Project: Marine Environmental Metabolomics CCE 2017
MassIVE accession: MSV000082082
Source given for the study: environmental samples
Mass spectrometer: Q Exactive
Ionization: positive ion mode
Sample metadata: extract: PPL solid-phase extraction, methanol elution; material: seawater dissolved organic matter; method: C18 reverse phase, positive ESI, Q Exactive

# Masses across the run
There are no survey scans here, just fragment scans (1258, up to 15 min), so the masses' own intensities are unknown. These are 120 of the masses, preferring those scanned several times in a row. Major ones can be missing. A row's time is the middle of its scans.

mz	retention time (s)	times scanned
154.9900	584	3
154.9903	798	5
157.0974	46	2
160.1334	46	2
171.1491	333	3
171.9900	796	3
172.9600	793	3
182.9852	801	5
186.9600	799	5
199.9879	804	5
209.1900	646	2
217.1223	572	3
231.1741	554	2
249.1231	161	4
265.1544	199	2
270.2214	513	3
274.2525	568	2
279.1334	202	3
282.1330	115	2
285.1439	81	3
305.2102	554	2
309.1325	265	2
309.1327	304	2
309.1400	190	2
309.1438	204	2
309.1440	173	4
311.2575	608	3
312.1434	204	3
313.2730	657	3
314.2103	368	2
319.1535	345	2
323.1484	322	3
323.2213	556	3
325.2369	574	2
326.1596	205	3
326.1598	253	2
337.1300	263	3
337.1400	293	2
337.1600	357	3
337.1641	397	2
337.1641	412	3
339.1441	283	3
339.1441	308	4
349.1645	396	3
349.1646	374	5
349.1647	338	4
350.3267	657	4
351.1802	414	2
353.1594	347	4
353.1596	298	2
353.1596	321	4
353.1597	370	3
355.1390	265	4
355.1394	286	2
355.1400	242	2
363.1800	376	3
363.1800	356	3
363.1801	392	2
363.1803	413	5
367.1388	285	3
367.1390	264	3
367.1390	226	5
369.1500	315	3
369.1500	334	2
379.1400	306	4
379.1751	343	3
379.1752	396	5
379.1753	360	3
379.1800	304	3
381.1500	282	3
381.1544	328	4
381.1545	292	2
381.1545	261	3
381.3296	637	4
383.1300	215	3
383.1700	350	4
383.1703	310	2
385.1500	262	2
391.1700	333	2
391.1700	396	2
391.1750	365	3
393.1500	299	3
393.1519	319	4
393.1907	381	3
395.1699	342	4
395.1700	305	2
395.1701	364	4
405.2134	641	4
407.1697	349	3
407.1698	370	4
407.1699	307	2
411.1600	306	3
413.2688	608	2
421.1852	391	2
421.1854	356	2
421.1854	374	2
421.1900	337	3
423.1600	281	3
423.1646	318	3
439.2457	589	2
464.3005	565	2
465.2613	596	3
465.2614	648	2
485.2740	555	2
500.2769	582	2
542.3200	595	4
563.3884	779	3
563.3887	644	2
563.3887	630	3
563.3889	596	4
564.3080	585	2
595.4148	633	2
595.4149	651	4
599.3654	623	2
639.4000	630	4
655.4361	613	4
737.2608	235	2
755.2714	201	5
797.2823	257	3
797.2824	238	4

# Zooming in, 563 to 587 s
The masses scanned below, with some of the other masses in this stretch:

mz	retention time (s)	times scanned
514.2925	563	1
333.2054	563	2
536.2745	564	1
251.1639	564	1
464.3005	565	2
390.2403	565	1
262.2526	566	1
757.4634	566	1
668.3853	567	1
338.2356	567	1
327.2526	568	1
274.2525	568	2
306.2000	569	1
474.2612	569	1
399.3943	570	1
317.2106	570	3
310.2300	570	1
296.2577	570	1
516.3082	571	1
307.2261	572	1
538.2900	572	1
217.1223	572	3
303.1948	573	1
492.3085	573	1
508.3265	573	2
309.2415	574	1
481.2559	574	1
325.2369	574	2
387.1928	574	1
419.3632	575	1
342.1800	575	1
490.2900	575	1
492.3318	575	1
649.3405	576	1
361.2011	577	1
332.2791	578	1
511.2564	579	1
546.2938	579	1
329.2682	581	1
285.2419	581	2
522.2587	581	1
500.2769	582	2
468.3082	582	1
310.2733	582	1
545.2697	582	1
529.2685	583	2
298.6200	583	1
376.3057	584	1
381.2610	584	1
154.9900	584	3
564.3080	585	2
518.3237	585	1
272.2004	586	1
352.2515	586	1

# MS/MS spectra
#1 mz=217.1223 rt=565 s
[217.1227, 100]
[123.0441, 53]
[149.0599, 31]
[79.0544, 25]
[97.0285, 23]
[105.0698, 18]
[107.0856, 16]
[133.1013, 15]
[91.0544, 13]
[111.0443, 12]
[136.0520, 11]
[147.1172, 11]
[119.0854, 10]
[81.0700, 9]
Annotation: Composition C14H17O2+; not identified further. Estimated probability 1.00.
Peaks:
  79.0544: C6H7+ (C8H10O2 lost)
  81.0700: C6H9+ (C8H8O2 lost)
  91.0544: C7H7+ (C7H10O2 lost)
  97.0285: C5H5O2+ (C9H12 lost)
  105.0698: C8H9+ (C6H8O2 lost)
  107.0856: C8H11+ (C6H6O2 lost)
  111.0443: C6H7O2+ (C8H10 lost)
  119.0854: C9H11+ (C5H6O2 lost)
  123.0441: C7H7O2+ (C7H10 lost)
  133.1013: C10H13+ (C4H4O2 lost)
  136.0520: C8H8O2+•
  147.1172: C11H15+ (C3H2O2 lost)
  149.0599: C9H9O2+ (C5H8 lost)
  217.1227: C14H17O2+ precursor

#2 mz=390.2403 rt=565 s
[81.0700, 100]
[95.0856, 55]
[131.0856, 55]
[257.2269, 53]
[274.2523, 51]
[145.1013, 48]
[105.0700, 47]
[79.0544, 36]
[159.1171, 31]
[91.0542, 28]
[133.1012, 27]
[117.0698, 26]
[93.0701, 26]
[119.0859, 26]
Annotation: Ranked ion formulas (unconfirmed): C19H37NO5P+ 0.18. By mass alone: 159.1171 C12H15+, 133.1012 C10H13+, 131.0856 C10H11+, 119.0859 C9H11+, 117.0698 C9H9+, 105.0700 C8H9+, 95.0856 C7H11+, 93.0701 C7H9+, 91.0542 C7H7+, 81.0700 C6H9+, 79.0544 C6H7+. Often a marker: 91.0542 (benzyl or tropylium); isomers are possible.

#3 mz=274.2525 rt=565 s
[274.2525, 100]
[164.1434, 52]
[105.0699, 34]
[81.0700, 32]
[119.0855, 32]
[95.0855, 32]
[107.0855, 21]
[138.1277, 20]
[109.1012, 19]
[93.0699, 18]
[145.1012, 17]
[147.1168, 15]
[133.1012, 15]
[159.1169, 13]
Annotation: Composition C19H32N+; not identified further. Estimated probability 0.98.
Peaks:
  81.0700: C6H9+ (C13H23N lost)
  93.0699: C7H9+ (C12H23N lost)
  95.0855: C7H11+ (C12H21N lost)
  105.0699: C8H9+ (C11H23N lost)
  107.0855: C8H11+ (C11H21N lost)
  109.1012: C8H13+ (C11H19N lost)
  119.0855: C9H11+ (C10H21N lost)
  133.1012: C10H13+ (C9H19N lost)
  138.1277: C9H16N+ (C10H16 lost)
  147.1168: C11H15+ (C8H17N lost)
  159.1169: C12H15+ (C7H17N lost)
  164.1434: C11H18N+ (C8H14 lost)
  274.2525: C19H32N+ precursor

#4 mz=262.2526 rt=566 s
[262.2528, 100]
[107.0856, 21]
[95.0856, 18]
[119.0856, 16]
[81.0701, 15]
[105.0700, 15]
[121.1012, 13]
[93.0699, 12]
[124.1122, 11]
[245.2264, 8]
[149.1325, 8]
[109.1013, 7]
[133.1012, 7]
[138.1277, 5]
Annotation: Composition C18H32N+; not identified further. Estimated probability 1.00.
Peaks:
  81.0701: C6H9+ (C12H23N lost)
  93.0699: C7H9+ (C11H23N lost)
  95.0856: C7H11+ (C11H21N lost)
  105.0700: C8H9+ (C10H23N lost)
  107.0856: C8H11+ (C10H21N lost)
  109.1013: C8H13+ (C10H19N lost)
  119.0856: C9H11+ (C9H21N lost)
  121.1012: C9H13+ (C9H19N lost)
  124.1122: C8H14N+ (C10H18 lost)
  133.1012: C10H13+ (C8H19N lost)
  138.1277: C9H16N+ (C9H16 lost)
  149.1325: C11H17+ (C7H15N lost)
  245.2264: C18H29+ (NH3 lost)
  262.2528: C18H32N+ precursor

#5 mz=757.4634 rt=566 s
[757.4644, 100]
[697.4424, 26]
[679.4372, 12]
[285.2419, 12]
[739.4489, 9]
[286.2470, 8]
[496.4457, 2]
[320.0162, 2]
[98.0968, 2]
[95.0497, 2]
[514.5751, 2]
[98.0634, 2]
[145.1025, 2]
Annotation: Tentative composition C42H65N2O10+. A better scan would help confirm this. Estimated probability 0.86.
Peaks:
  95.0497: C6H7O+
  98.0968: C6H12N+
  285.2419: C17H33O3+
  697.4424: C40H61N2O8+ (C2H4O2 lost)
  757.4644: C42H65N2O10+ precursor

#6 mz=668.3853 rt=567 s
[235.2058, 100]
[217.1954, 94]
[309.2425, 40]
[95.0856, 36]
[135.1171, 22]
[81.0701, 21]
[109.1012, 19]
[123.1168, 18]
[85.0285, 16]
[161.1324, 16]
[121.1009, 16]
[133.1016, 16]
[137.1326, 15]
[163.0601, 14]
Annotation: Tentative composition C31H58NO14+.
Peaks:
  81.0701: C6H9+
  85.0285: C4H5O2+
  95.0856: C7H11+
  109.1012: C8H13+
  121.1009: C9H13+
  123.1168: C9H15+
  133.1016: C10H13+
  135.1171: C10H15+
  137.1326: C10H17+
  161.1324: C12H17+
  163.0601: C6H11O5+
  217.1954: C16H25+
  235.2058: C16H27O+
  309.2425: C19H33O3+

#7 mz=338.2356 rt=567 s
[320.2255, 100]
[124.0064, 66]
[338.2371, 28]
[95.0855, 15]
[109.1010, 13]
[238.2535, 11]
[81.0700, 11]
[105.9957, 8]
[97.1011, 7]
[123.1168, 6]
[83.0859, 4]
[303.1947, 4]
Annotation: C16H36NO4S+; most likely C16H35NO4S as [M+H]+. No structure assigned. Estimated probability 0.99. Likely class: Organic sulfonic acids and derivatives.
Ranked candidates for C16H35NO4S [M+H]+:
  CCCCCCCCCCCCCC(O)C(N)CS(=O)(=O)O (in silico), p=0.14
  CCCCCCCCCCCCC(O)CC(N)CS(=O)(=O)O (in silico), p=0.04
  something else, p=0.82
Peaks:
  81.0700: C6H9+
  83.0859: C6H11+
  95.0855: C7H11+
  97.1011: C7H13+
  105.9957: C2H4NO2S+
  109.1010: C8H13+
  123.1168: C9H15+
  124.0064: C2H6NO3S+
  238.2535: C16H32N+
  320.2255: C16H34NO3S+ (H2O lost)
  338.2371: C16H36NO4S+ precursor

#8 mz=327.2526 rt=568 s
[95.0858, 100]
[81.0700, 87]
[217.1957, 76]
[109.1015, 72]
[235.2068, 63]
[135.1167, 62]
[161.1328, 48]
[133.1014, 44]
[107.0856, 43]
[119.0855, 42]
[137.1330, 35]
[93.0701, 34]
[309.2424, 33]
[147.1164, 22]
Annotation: Tentatively the lipid MG 16:2 (C19H34O4, [M+H]+). Estimated probability 0.67.
Peaks:
  81.0700: C6H9+
  93.0701: C7H9+
  95.0858: C7H11+
  107.0856: C8H11+
  109.1015: C8H13+
  119.0855: C9H11+
  133.1014: C10H13+
  135.1167: C10H15+ (C9H20O4 lost)
  137.1330: C10H17+ (C9H18O4 lost)
  147.1164: C11H15+
  161.1328: C12H17+
  217.1957: C16H25+
  309.2424: C19H33O3+ (H2O lost)

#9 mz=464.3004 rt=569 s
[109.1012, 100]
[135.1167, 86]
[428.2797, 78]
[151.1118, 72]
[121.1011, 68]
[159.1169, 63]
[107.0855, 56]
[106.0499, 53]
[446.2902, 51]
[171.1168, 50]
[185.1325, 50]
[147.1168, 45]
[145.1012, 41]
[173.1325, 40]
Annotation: Composition C26H42NO6+; not identified further. Estimated probability 1.00.
Peaks:
  106.0499: C3H8NO3+
  107.0855: C8H11+
  109.1012: C8H13+
  121.1011: C9H13+
  135.1167: C10H15+
  147.1168: C11H15+
  151.1118: C10H15O+
  159.1169: C12H15+
  171.1168: C13H15+
  173.1325: C13H17+
  185.1325: C14H17+
  428.2797: C26H38NO4+ (2 H2O lost)
  446.2902: C26H40NO5+ (H2O lost)

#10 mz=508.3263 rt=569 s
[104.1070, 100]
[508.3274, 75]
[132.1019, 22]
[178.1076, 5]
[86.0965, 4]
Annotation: [M+H]+ of C28H45NO7; probably CCC=CCC=CCC=CCC=CCC=CCC(=O)OCC(O)COC(OCC[N+](C)(C)C)C(=O)[O-] or a near isomer. Estimated probability 0.71.
Peaks:
  104.1070: C5H14NO+
  132.1019: C6H14NO2+
  178.1076: C7H16NO4+
  508.3274: C28H46NO7+ precursor

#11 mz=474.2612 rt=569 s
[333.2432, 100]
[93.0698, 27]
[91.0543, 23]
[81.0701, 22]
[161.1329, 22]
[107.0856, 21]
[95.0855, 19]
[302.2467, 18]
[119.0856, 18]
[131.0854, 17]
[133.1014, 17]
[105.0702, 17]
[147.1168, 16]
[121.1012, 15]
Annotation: [M+H]+ of LPE 18:4, C23H40NO7P (rule-based lipid annotation).
Peaks:
  81.0701: C6H9+
  91.0543: C7H7+
  93.0698: C7H9+
  95.0855: C7H11+
  105.0702: C8H9+
  107.0856: C8H11+
  119.0856: C9H11+
  121.1012: C9H13+
  131.0854: C10H11+
  133.1014: C10H13+
  147.1168: C11H15+
  161.1329: C12H17+
  333.2432: C21H33O3+ (C2H8NO4P lost)

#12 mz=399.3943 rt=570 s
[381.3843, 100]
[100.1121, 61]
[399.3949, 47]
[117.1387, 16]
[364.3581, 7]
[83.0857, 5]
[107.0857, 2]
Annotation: C24H51N2O2+; most likely C24H50N2O2 as [M+H]+. No structure assigned. Estimated probability 0.99. Likely class: Fatty Acyls.
Peaks:
  83.0857: C6H11+
  100.1121: C6H14N+
  117.1387: C6H17N2+
  364.3581: C24H46NO+ (H2O + NH3 lost)
  381.3843: C24H49N2O+ (H2O lost)
  399.3949: C24H51N2O2+ precursor

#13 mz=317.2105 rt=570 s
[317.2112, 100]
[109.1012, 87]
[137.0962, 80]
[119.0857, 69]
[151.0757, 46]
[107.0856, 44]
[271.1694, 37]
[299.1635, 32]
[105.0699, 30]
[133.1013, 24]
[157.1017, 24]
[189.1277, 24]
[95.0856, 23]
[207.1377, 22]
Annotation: Composition C20H29O3+; not identified further. Estimated probability 1.00.
Peaks:
  95.0856: C7H11+
  105.0699: C8H9+
  107.0856: C8H11+
  109.1012: C8H13+
  119.0857: C9H11+ (C11H18O3 lost)
  133.1013: C10H13+ (C10H16O3 lost)
  137.0962: C9H13O+ (C11H16O2 lost)
  151.0757: C9H11O2+ (C11H18O lost)
  189.1277: C13H17O+ (C7H12O2 lost)
  207.1377: C13H19O2+ (C7H10O lost)
  271.1694: C18H23O2+ (C2H6O lost)
  317.2112: C20H29O3+ precursor

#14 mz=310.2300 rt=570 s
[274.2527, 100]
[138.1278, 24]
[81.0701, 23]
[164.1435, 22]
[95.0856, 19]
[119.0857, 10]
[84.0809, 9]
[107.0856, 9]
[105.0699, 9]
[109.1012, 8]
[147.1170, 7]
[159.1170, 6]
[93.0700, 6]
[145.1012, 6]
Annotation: Precursor loses HCl to 274.2527. By mass alone: 164.1435 C11H18N+, 147.1170 C11H15+, 138.1278 C9H16N+, 119.0857 C9H11+, 109.1012 C8H13+, 107.0856 C8H11+, 105.0699 C8H9+, 95.0856 C7H11+, 93.0700 C7H9+, 84.0809 C5H10N+, 81.0701 C6H9+.

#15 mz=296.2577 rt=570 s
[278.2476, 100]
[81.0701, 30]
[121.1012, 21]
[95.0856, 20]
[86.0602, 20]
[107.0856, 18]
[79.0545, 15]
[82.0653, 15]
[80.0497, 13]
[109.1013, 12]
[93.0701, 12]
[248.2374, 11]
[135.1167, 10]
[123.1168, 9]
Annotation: Tentatively the lipid SPB 18:3;O2 (C18H33NO2, [M+H]+). Estimated probability 0.63.
Peaks:
  79.0545: C6H7+
  80.0497: C5H6N+
  81.0701: C6H9+
  82.0653: C5H8N+
  86.0602: C4H8NO+
  93.0701: C7H9+
  95.0856: C7H11+
  107.0856: C8H11+ (C10H23NO2 lost)
  109.1013: C8H13+ (C10H21NO2 lost)
  121.1012: C9H13+ (C9H21NO2 lost)
  123.1168: C9H15+ (C9H19NO2 lost)
  135.1167: C10H15+ (C8H19NO2 lost)
  248.2374: C17H30N+ (CH4O2 lost)
  278.2476: C18H32NO+ (H2O lost)

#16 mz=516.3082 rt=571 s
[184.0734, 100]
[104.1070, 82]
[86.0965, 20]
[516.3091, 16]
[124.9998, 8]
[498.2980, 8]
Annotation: Level 3: LPC 18:4 | C26H46NO7P | [M+H]+. Double-bond position and branching are not determined.
Peaks:
  86.0965: C5H12N+
  104.1070: C5H14NO+
  124.9998: C2H6O4P+
  184.0734: C5H15NO4P+
  498.2980: C26H45NO6P+ (H2O lost)
  516.3091: C26H47NO7P+ precursor

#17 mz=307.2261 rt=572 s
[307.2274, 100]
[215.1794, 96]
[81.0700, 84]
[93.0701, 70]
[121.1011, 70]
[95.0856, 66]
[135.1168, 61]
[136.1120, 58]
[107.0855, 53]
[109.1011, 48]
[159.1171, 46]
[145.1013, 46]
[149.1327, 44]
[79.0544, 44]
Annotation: Composition C19H31O3+; not identified further. Estimated probability 0.96.
Peaks:
  79.0544: C6H7+
  81.0700: C6H9+
  93.0701: C7H9+
  95.0856: C7H11+
  107.0855: C8H11+
  109.1011: C8H13+ (C11H18O3 lost)
  121.1011: C9H13+ (C10H18O3 lost)
  135.1168: C10H15+ (C9H16O3 lost)
  149.1327: C11H17+ (C8H14O3 lost)
  159.1171: C12H15+ (C7H16O3 lost)
  215.1794: C16H23+ (C3H8O3 lost)
  307.2274: C19H31O3+ precursor

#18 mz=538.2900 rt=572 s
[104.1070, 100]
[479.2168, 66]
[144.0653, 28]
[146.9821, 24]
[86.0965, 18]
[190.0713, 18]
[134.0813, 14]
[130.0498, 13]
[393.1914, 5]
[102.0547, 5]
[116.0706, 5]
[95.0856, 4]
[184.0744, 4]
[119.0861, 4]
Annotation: Elutes with scan 16, and the two masses fit one molecule, C26H46NO7P, as [M+H]+ there and [M+Na]+ here. Tentatively the lipid LPC 18:4 (C26H46NO7P, [M+Na]+). Estimated probability 0.57.
Peaks:
  86.0965: C5H12N+
  95.0856: C7H11+
  102.0547: C4H8NO2+
  104.1070: C5H14NO+
  116.0706: C5H10NO2+
  119.0861: C9H11+
  130.0498: C5H8NO3+
  134.0813: C5H12NO3+
  144.0653: C6H10NO3+
  146.9821: C2H5NaO4P+
  184.0744: C5H15NO4P+
  479.2168: C23H37NaO7P+ (C3H9N lost)

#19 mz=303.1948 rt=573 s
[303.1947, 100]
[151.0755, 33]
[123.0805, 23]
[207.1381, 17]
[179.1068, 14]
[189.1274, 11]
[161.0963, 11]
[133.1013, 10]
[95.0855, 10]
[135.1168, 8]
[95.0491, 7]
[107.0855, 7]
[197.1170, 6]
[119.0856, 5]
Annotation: Composition C19H27O3+; not identified further. Estimated probability 1.00.
Peaks:
  95.0491: C6H7O+
  95.0855: C7H11+
  107.0855: C8H11+ (C11H16O3 lost)
  119.0856: C9H11+ (C10H16O3 lost)
  123.0805: C8H11O+ (C11H16O2 lost)
  133.1013: C10H13+ (C9H14O3 lost)
  135.1168: C10H15+ (C9H12O3 lost)
  151.0755: C9H11O2+ (C10H16O lost)
  161.0963: C11H13O+ (C8H14O2 lost)
  179.1068: C11H15O2+ (C8H12O lost)
  189.1274: C13H17O+ (C6H10O2 lost)
  197.1170: C11H17O3+ (C8H10 lost)
  207.1381: C13H19O2+ (C6H8O lost)
  303.1947: C19H27O3+ precursor

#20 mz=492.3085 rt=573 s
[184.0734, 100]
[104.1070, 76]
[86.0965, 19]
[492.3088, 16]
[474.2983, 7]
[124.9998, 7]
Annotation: Lipid: LPC 16:2 (C24H46NO7P, [M+H]+). Double-bond position and branching are not determined.
Peaks:
  86.0965: C5H12N+
  104.1070: C5H14NO+
  124.9998: C2H6O4P+
  184.0734: C5H15NO4P+
  474.2983: C24H45NO6P+ (H2O lost)
  492.3088: C24H47NO7P+ precursor

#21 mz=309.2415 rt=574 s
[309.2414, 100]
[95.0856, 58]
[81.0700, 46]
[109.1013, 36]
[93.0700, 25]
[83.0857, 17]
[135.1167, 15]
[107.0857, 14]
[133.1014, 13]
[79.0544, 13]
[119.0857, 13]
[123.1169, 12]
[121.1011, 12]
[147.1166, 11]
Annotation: Composition C19H33O3+; not identified further. May be an in-source fragment. Estimated probability 1.00.
Peaks:
  79.0544: C6H7+
  81.0700: C6H9+
  83.0857: C6H11+
  93.0700: C7H9+
  95.0856: C7H11+
  107.0857: C8H11+
  109.1013: C8H13+
  119.0857: C9H11+ (C10H22O3 lost)
  121.1011: C9H13+ (C10H20O3 lost)
  123.1169: C9H15+ (C10H18O3 lost)
  133.1014: C10H13+ (C9H20O3 lost)
  135.1167: C10H15+ (C9H18O3 lost)
  147.1166: C11H15+ (C8H18O3 lost)
  309.2414: C19H33O3+ precursor

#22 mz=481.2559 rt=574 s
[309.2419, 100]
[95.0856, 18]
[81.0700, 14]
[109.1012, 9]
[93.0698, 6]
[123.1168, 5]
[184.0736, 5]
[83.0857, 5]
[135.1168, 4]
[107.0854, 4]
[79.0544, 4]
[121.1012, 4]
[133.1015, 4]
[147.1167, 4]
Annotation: [M+H]+ of LPG 16:2, C22H41O9P. Estimated probability 0.91.
Peaks:
  79.0544: C6H7+
  81.0700: C6H9+
  83.0857: C6H11+
  93.0698: C7H9+
  95.0856: C7H11+
  107.0854: C8H11+
  109.1012: C8H13+
  121.1012: C9H13+
  123.1168: C9H15+
  133.1015: C10H13+
  135.1168: C10H15+
  309.2419: C19H33O3+ (C3H9O6P lost)

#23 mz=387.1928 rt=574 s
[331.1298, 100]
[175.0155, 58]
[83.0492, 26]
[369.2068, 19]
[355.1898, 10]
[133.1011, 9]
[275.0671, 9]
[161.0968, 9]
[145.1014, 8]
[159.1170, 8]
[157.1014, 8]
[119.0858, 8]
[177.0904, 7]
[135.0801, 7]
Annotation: Tentative composition C21H27N2O5+. A better scan would help confirm this. Estimated probability 0.62.
Peaks:
  83.0492: C5H7O+
  119.0858: C9H11+
  133.1011: C10H13+
  135.0801: C9H11O+
  159.1170: C12H15+
  161.0968: C11H13O+
  177.0904: C11H13O2+
  275.0671: C13H11N2O5+ (C8H16 lost)
  331.1298: C17H19N2O5+ (C4H8 lost)

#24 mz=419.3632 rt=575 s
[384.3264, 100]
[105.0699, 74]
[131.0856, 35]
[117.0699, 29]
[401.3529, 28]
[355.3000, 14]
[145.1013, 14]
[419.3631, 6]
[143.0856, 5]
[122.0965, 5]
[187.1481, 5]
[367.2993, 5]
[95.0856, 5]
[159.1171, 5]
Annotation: C26H47N2O2+; most likely C26H46N2O2 as [M+H]+. No structure assigned. Estimated probability 0.85.
Peaks:
  95.0856: C7H11+
  105.0699: C8H9+
  117.0699: C9H9+
  122.0965: C8H12N+
  131.0856: C10H11+
  143.0856: C11H11+
  159.1171: C12H15+
  187.1481: C14H19+
  355.3000: C25H39O+
  384.3264: C26H42NO+ (H2O + NH3 lost)
  401.3529: C26H45N2O+ (H2O lost)
  419.3631: C26H47N2O2+ precursor

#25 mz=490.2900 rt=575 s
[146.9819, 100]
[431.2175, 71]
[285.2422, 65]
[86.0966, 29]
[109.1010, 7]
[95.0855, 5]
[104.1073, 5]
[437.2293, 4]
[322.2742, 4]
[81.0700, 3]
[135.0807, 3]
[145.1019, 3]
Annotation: Tentatively the lipid LPC 14:0 (C22H46NO7P, [M+Na]+). Estimated probability 0.66.
Peaks:
  86.0966: C5H12N+
  95.0855: C7H11+
  104.1073: C5H14NO+
  109.1010: C8H13+
  146.9819: C2H5NaO4P+
  285.2422: C17H33O3+
  431.2175: C19H37NaO7P+ (C3H9N lost)

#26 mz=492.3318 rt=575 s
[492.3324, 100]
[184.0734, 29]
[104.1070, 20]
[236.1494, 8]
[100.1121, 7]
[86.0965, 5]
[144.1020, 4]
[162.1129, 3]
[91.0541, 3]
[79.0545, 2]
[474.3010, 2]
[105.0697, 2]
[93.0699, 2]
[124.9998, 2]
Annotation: Level 3: LDGTS 18:5 | C28H45NO6 | [M+H]+.
Peaks:
  79.0545: C6H7+
  91.0541: C7H7+
  93.0699: C7H9+
  100.1121: C6H14N+
  105.0697: C8H9+
  144.1020: C7H14NO2+
  162.1129: C7H16NO3+
  236.1494: C10H22NO5+
  492.3324: C28H46NO6+ precursor

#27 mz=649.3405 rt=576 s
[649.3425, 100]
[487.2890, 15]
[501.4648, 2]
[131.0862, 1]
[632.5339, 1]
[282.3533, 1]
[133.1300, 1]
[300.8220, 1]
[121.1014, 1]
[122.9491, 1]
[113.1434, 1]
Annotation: Tentative composition C29H54NaO14+.
Peaks:
  121.1014: C9H13+
  131.0862: C10H11+
  487.2890: C23H44NaO9+ (C6H10O5 lost)
  649.3425: C29H54NaO14+ precursor

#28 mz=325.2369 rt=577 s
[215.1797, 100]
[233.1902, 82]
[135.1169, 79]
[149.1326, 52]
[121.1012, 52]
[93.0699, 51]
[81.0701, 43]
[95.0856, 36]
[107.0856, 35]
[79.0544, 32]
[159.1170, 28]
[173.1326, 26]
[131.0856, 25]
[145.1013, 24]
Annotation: Likely the lipid MG 16:3 (C19H32O4, [M+H]+). Estimated probability 0.88.
Peaks:
  79.0544: C6H7+
  81.0701: C6H9+
  93.0699: C7H9+
  95.0856: C7H11+
  107.0856: C8H11+
  121.1012: C9H13+
  131.0856: C10H11+
  135.1169: C10H15+ (C9H18O4 lost)
  149.1326: C11H17+ (C8H16O4 lost)
  159.1170: C12H15+
  173.1326: C13H17+
  215.1797: C16H23+
  233.1902: C16H25O+ (C3H8O3 lost)

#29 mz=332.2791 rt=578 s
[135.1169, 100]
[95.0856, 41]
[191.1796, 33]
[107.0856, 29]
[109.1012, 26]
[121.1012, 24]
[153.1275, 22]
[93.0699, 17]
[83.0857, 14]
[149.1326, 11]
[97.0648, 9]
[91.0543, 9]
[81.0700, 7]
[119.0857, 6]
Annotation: C18H38NO4+; most likely C18H34O4 as [M+NH4]+. No structure assigned. Estimated probability 0.89.
Ranked candidates for C18H34O4 [M+NH4]+:
  CC(C)CC(C)(C#CC(C)(CC(C)C)OCCO)OCCO, p=0.29
  something else, p=0.71
Peaks:
  81.0700: C6H9+
  83.0857: C6H11+
  91.0543: C7H7+
  93.0699: C7H9+
  95.0856: C7H11+
  97.0648: C6H9O+
  107.0856: C8H11+
  109.1012: C8H13+
  119.0857: C9H11+
  121.1012: C9H13+
  135.1169: C10H15+
  149.1326: C11H17+
  153.1275: C10H17O+

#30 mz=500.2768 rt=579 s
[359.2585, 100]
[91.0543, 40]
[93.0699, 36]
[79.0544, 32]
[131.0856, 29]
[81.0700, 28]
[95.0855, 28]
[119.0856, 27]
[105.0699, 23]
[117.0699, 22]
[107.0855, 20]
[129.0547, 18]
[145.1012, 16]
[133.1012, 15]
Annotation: Fragments are those of a lysophosphatidylethanolamine. Mass fits LPE 20:5, C25H42NO7P, as [M+H]+.
Peaks:
  79.0544: C6H7+
  81.0700: C6H9+
  91.0543: C7H7+
  93.0699: C7H9+
  95.0855: C7H11+
  105.0699: C8H9+
  107.0855: C8H11+
  117.0699: C9H9+
  119.0856: C9H11+
  129.0547: C6H9O3+
  131.0856: C10H11+
  133.1012: C10H13+
  359.2585: C23H35O3+ (C2H8NO4P lost)

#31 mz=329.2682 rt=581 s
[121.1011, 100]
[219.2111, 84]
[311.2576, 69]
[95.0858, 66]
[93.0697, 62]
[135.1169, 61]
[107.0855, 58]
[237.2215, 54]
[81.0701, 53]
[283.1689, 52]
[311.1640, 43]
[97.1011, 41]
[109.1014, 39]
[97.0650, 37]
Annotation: Composition C19H37O4+; not identified further. Estimated probability 1.00. Likely class: Glycerolipids.
Peaks:
  81.0701: C6H9+
  93.0697: C7H9+
  95.0858: C7H11+
  97.0650: C6H9O+
  97.1011: C7H13+
  107.0855: C8H11+
  109.1014: C8H13+
  121.1011: C9H13+
  135.1169: C10H15+
  219.2111: C16H27+
  237.2215: C16H29O+ (C3H8O3 lost)
  311.2576: C19H35O3+ (H2O lost)

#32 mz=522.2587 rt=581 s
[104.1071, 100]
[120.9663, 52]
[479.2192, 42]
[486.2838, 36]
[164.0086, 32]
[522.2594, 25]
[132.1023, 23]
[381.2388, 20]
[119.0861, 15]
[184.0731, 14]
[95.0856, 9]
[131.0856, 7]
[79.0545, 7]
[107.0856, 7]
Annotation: Appears at about the same time as scan 30, and together they fit one molecule, C25H42NO7P, as [M+H]+ there and [M+Na]+ here. That would make the ion C25H42NNaO7P+.
Peaks:
  79.0545: C6H7+
  95.0856: C7H11+
  104.1071: C5H14NO+
  107.0856: C8H11+
  119.0861: C9H11+
  131.0856: C10H11+
  132.1023: C6H14NO2+
  164.0086: C2H8NNaO4P+
  522.2594: C25H42NNaO7P+ precursor

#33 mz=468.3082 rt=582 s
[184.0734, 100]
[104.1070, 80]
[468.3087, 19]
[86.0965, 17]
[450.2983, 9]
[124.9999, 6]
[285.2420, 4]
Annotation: LPC 14:0, C22H46NO7P, [M+H]+; lysophosphatidylcholine by its class-specific fragments.
Peaks:
  86.0965: C5H12N+
  104.1070: C5H14NO+
  124.9999: C2H6O4P+
  184.0734: C5H15NO4P+
  450.2983: C22H45NO6P+ (H2O lost)
  468.3087: C22H47NO7P+ precursor

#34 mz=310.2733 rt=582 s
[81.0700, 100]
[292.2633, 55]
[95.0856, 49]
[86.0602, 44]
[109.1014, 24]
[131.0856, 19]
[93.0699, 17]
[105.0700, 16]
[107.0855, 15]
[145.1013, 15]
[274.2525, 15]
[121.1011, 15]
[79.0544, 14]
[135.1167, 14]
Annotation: Composition C19H36NO2+; not identified further. Estimated probability 1.00.
Peaks:
  79.0544: C6H7+
  81.0700: C6H9+
  86.0602: C4H8NO+
  93.0699: C7H9+
  95.0856: C7H11+
  105.0700: C8H9+
  107.0855: C8H11+
  109.1014: C8H13+
  121.1011: C9H13+ (C10H23NO2 lost)
  131.0856: C10H11+
  135.1167: C10H15+ (C9H21NO2 lost)
  274.2525: C19H32N+ (2 H2O lost)
  292.2633: C19H34NO+ (H2O lost)

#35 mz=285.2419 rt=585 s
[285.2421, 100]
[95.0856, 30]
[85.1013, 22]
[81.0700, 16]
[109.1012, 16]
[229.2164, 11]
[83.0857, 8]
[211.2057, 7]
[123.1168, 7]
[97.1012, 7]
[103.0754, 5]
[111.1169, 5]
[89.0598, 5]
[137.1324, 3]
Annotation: Composition C17H33O3+; not identified further. Estimated probability 1.00.
Peaks:
  81.0700: C6H9+
  83.0857: C6H11+
  85.1013: C6H13+
  95.0856: C7H11+ (C10H22O3 lost)
  97.1012: C7H13+ (C10H20O3 lost)
  103.0754: C5H11O2+ (C12H22O lost)
  109.1012: C8H13+ (C9H20O3 lost)
  111.1169: C8H15+ (C9H18O3 lost)
  123.1168: C9H15+ (C8H18O3 lost)
  137.1324: C10H17+ (C7H16O3 lost)
  211.2057: C14H27O+ (C3H6O2 lost)
  229.2164: C14H29O2+ (C3H4O lost)
  285.2421: C17H33O3+ precursor

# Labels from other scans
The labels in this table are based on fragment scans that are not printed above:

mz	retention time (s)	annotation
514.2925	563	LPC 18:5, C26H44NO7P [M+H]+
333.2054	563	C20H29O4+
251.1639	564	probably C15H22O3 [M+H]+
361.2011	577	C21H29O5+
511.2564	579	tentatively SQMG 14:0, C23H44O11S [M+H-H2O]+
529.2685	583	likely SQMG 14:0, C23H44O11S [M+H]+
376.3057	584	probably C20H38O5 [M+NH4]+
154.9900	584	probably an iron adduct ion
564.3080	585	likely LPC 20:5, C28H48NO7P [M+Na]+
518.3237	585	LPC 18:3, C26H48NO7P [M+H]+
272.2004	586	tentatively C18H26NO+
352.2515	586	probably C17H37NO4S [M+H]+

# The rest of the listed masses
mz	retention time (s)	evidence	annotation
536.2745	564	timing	probably [M+Na]+ of the molecule that gives 514.2925 (LPC 18:5)
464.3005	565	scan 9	C26H42NO6+
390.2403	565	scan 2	no label
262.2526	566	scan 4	C18H32N+
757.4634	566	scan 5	tentatively C42H65N2O10+
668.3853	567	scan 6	tentatively C31H58NO14+
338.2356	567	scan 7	probably C16H35NO4S [M+H]+
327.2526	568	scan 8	tentatively MG 16:2, C19H34O4 [M+H]+
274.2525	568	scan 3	C19H32N+
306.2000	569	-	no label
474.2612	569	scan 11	LPE 18:4, C23H40NO7P [M+H]+
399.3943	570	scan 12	probably C24H50N2O2 [M+H]+
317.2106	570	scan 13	C20H29O3+
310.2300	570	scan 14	no label
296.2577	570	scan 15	tentatively SPB 18:3;O2, C18H33NO2 [M+H]+
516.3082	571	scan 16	LPC 18:4, C26H46NO7P [M+H]+
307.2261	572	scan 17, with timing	probably [M+H-H2O]+ of the molecule that gives 325.2369 (likely MG 16:3)
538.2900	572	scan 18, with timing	probably [M+Na]+ of the molecule that gives 516.3082 (LPC 18:4)
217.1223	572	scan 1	C14H17O2+
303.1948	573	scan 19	C19H27O3+
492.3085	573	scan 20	LPC 16:2, C24H46NO7P [M+H]+
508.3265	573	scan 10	likely CCC=CCC=CCC=CCC=CCC=CCC(=O)OCC(O)COC(OCC[N+](C)(C)C)C(=O)[O-] or an isomer, C28H45NO7 [M+H]+
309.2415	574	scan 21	C19H33O3+
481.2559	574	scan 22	LPG 16:2, C22H41O9P [M+H]+
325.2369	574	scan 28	likely MG 16:3, C19H32O4 [M+H]+
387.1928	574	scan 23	tentatively C21H27N2O5+
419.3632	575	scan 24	probably C26H46N2O2 [M+H]+
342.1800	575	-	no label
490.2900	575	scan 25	tentatively LPC 14:0, C22H46NO7P [M+Na]+
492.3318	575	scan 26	LDGTS 18:5, C28H45NO6 [M+H]+
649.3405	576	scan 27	tentatively C29H54NaO14+
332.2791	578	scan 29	probably C18H34O4 [M+NH4]+
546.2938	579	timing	probably [M+NH4]+ of the molecule that gives 529.2685 (likely SQMG 14:0)
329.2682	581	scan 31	C19H37O4+
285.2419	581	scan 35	C17H33O3+
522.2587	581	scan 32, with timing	probably [M+Na]+ of the molecule that gives 500.2769 (LPE 20:5)
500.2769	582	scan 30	LPE 20:5, C25H42NO7P [M+H]+
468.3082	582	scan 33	LPC 14:0, C22H46NO7P [M+H]+
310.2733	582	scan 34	C19H36NO2+
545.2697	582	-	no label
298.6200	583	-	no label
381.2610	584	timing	probably [M+Na]+ of the molecule that gives 376.3057 (C20H38O5)

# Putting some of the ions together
- At 563 s, 2 masses probably come from one molecule, LPC 18:5 (C26H44NO7P): 514.2925 [M+H]+ and 536.2745 [M+Na]+.
- At 571 s, 2 masses probably come from one molecule, LPC 18:4 (C26H46NO7P): 516.3082 [M+H]+ and 538.2900 [M+Na]+.
- At 574 s, 2 masses probably come from one molecule, likely MG 16:3 (C19H32O4): 325.2369 [M+H]+ and 307.2261 [M+H-H2O]+.
- At 582 s, 2 masses probably come from one molecule, LPE 20:5 (C25H42NO7P): 500.2769 [M+H]+ and 522.2587 [M+Na]+.
- At 583 s, 2 masses probably come from one molecule, likely SQMG 14:0 (C23H44O11S): 529.2685 [M+H]+ and 546.2938 [M+NH4]+.
- At 584 s, 2 masses probably come from one molecule, C20H38O5: 376.3057 [M+NH4]+ and 381.2610 [M+Na]+.